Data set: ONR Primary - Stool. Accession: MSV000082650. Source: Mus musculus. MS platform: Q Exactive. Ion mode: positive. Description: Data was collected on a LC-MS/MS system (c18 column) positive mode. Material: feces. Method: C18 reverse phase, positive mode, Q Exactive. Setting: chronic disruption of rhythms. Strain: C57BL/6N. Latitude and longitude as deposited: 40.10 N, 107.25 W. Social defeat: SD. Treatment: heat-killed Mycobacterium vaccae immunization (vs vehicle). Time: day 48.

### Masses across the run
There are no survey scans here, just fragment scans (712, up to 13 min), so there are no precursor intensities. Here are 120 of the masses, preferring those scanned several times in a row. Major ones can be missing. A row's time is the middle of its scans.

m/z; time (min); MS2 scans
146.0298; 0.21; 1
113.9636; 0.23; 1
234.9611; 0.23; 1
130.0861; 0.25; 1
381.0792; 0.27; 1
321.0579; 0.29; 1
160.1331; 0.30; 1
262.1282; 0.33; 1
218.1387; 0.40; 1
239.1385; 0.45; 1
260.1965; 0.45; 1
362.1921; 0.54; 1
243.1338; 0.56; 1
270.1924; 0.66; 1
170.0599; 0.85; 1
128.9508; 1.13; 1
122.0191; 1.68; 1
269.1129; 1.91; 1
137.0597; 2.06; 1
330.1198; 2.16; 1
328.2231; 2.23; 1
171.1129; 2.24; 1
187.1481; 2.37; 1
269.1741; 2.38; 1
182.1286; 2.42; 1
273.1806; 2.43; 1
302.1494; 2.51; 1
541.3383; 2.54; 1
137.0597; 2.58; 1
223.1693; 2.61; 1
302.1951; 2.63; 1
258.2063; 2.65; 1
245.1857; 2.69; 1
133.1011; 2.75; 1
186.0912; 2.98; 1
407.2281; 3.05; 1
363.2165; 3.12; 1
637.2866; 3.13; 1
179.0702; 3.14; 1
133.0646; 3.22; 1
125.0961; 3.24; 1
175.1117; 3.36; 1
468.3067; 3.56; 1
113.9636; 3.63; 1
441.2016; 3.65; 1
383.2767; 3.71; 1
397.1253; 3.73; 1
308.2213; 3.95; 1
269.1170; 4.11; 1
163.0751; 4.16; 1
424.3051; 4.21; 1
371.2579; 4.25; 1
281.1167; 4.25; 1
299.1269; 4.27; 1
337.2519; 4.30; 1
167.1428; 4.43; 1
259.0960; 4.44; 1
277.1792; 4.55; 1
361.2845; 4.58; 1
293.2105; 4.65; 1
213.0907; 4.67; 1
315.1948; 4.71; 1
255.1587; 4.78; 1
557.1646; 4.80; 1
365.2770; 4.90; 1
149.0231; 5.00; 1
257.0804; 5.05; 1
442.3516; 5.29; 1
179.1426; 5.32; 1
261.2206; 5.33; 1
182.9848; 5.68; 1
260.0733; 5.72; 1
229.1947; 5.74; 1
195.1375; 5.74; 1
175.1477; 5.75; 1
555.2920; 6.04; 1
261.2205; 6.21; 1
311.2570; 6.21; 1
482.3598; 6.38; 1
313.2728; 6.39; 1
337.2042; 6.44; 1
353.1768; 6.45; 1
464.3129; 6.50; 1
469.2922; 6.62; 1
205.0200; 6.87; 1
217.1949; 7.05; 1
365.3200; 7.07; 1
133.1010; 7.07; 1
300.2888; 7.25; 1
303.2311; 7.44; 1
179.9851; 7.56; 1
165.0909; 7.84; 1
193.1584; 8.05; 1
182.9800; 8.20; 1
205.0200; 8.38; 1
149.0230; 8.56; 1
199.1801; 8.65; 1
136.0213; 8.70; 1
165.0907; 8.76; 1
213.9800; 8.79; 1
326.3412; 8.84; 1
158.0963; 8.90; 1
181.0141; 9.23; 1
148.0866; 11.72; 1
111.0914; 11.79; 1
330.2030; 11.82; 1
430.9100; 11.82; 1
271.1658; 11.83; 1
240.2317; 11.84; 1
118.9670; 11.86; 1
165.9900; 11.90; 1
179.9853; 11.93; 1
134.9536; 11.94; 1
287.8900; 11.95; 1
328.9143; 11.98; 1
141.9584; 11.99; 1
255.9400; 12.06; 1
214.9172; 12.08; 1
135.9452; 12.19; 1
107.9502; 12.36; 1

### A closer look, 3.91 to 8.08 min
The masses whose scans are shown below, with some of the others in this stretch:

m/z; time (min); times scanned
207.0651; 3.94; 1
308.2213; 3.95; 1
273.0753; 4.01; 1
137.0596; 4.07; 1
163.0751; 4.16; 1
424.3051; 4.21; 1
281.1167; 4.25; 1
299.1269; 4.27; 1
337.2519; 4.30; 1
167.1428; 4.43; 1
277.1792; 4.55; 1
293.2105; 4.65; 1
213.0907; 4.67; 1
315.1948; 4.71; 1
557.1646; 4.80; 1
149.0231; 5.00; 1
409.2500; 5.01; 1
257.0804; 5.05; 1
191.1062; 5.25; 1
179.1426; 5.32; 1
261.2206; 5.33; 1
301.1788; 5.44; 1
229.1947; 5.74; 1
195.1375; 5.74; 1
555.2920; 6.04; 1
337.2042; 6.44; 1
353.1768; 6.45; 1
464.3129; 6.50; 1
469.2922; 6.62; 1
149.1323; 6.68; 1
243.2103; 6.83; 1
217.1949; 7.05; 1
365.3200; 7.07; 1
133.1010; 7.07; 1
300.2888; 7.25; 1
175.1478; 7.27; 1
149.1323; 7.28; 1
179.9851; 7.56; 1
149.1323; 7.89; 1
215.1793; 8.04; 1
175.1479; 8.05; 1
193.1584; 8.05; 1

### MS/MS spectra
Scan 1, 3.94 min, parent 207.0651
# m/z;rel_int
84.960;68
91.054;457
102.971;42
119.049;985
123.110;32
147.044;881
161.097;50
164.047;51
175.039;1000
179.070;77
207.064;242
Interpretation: Fragment formulas: 175.039 C10H7O3+, 147.044 C9H7O2+, 119.049 C8H7O+, 91.054 C7H7+. [M+H-H2O]+ of Sinapic acid (C11H12O5); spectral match. C(=O)(O)C=Cc1cc(OC)c(O)c(OC)c1 No standard was run, so an isomer is possible.

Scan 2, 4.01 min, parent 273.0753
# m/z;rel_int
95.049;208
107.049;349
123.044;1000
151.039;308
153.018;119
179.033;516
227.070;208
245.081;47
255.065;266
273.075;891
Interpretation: Assigned ions: 179.033 C9H7O4+, 123.044 C7H7O2+, 107.049 C7H7O+. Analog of Dihydrodaidzein (O=C1c2ccc(O)cc2OCC1c1ccc(O)cc1); mass difference +15.9949, +O. Likely C15H12O5, observed as [M+H]+. Likely change: an extra oxygen (hydroxylated or oxidized form). Treat the relationship as a lead only.

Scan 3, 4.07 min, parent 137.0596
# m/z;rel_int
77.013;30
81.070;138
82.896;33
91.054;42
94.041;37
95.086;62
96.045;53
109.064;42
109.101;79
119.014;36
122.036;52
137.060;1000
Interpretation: Peaks explained: 109.064 C7H9O+, 91.054 C7H7+, 81.070 C6H9+. Ion C8H9O2+, likely [M+H]+ of C8H8O2; structure open.
Chance of each structure for C8H8O2 [M+H]+: alpha-Methyl-2-furanacrolein, CC(C=O)=Cc1ccco1: 0.40; 3-(3-Furanyl)-2-methyl-2-propenal, CC(C=O)=Cc1ccoc1: 0.05; 3-(furan-2-yl)but-2-enal, CC(=CC=O)c1ccco1: 0.05; other: 0.50

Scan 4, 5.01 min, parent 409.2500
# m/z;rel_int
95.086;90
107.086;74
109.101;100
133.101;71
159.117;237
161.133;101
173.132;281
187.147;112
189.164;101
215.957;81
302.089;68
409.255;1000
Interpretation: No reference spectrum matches. No formula scored well. Small ions: 173.132 C13H17+, 159.117 C12H15+, 109.101 C8H13+, 107.086 C8H11+, 95.086 C7H11+.

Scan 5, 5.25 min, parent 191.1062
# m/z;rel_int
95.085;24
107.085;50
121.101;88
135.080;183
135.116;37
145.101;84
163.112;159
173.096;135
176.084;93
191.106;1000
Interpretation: Fragments: 173.096 C12H13O+, 163.112 C11H15O+, 135.080 C9H11O+, 121.101 C9H13+. The ion is C12H15O2+.

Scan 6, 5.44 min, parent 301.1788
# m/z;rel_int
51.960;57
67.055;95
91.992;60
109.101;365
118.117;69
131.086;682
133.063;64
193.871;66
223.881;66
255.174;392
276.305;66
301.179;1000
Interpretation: Assigned ions: 255.174 C18H23O+, 131.086 C10H11+, 109.101 C8H13+, 67.055 C5H7+. Ion C19H25O3+, likely [M+H]+ of C19H24O3; structure open.
Chance of each structure for C19H24O3 [M+H]+: Angustanoic acid G, CC(=O)c1ccc2c(c1)CCC1C(C)(C(=O)O)CCCC21C: 0.49; other: 0.51

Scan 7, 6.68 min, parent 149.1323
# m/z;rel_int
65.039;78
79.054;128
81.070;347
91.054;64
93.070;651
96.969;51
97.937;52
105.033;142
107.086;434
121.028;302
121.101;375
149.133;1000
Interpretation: Assigned product ions: 121.101 C9H13+, 107.086 C8H11+, 93.070 C7H9+, 81.070 C6H9+. The ion is C11H17+.

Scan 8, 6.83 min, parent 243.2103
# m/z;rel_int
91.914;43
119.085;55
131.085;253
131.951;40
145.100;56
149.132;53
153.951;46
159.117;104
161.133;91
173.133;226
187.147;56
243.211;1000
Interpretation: Assigned product ions: 173.133 C13H17+, 131.085 C10H11+. The ion is C18H27+.
Chance of each structure for C18H26 [M+H]+: octadeca-8,10-dien-6,12-diyne, CCCCCC#CC=CC=CC#CCCCCC: 0.10; other: 0.90

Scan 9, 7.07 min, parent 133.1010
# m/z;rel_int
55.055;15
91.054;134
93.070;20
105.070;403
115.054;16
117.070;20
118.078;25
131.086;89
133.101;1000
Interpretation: Assigned product ions: 117.070 C9H9+, 105.070 C8H9+, 91.054 C7H7+. The ion is C10H13+.

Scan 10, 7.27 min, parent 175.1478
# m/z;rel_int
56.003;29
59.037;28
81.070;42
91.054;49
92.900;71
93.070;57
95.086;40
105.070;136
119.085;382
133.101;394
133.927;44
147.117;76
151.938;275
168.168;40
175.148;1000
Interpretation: Assigned product ions: 147.117 C11H15+, 133.101 C10H13+, 119.085 C9H11+, 105.070 C8H9+. The ion is C13H19+.

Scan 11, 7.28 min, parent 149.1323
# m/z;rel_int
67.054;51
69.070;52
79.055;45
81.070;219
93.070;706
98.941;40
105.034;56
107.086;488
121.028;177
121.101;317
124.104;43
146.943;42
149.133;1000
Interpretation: Peaks explained: 107.086 C8H11+, 93.070 C7H9+. The ion is C11H17+.

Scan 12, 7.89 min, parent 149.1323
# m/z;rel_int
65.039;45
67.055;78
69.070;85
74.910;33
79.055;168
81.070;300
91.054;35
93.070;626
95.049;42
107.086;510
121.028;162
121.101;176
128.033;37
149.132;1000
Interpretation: Fragments: 121.101 C9H13+, 107.086 C8H11+, 93.070 C7H9+, 81.070 C6H9+, 79.055 C6H7+, 69.070 C5H9+. The ion is C11H17+.

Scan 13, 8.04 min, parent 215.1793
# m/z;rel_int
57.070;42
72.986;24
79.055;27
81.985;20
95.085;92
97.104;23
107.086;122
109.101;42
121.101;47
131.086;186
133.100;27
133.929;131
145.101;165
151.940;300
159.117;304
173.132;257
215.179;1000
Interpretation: Assigned product ions: 173.132 C13H17+, 159.117 C12H15+, 145.101 C11H13+, 131.086 C10H11+. The ion is C16H23+.

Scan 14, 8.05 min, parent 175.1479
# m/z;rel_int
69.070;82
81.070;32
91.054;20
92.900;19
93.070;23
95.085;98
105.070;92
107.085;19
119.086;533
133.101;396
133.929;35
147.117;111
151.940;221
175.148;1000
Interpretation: The ion is C13H19+.

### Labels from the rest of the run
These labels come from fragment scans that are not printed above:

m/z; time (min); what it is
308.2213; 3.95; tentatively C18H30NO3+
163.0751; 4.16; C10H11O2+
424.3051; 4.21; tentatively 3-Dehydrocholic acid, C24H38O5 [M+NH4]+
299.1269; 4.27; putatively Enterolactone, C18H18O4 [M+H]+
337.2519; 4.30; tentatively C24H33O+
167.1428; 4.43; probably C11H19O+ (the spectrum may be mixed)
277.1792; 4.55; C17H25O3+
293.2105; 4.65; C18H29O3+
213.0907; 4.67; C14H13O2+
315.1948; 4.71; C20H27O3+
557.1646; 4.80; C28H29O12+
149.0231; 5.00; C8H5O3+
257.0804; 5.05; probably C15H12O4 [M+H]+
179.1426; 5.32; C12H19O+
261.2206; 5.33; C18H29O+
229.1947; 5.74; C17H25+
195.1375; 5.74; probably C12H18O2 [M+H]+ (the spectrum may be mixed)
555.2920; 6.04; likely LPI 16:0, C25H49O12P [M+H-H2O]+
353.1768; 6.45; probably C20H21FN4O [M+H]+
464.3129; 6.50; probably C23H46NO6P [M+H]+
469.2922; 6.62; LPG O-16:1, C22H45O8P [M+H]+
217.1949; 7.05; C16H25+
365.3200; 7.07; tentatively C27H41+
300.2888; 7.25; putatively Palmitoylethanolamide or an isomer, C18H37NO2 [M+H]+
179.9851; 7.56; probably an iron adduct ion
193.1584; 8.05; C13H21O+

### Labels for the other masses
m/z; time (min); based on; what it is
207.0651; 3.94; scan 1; putatively Sinapic acid, C11H12O5 [M+H-H2O]+
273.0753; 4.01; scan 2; probably C15H12O5 [M+H]+
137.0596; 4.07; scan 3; probably C8H8O2 [M+H]+
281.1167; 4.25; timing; probably [M+H-H2O]+ of the molecule that gives 299.1269 (putatively Enterolactone)
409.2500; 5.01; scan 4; no label
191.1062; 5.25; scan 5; C12H15O2+
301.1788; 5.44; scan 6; probably C19H24O3 [M+H]+
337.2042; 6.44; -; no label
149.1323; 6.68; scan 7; C11H17+
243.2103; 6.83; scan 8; C18H27+
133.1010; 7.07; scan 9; C10H13+
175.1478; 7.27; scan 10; C13H19+
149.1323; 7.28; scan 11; C11H17+
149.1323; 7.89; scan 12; C11H17+
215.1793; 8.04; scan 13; C16H23+
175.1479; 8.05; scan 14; C13H19+

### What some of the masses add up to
- At 4.27 min, 2 masses probably come from one molecule, putatively Enterolactone (C18H18O4): 299.1269 [M+H]+ and 281.1167 [M+H-H2O]+.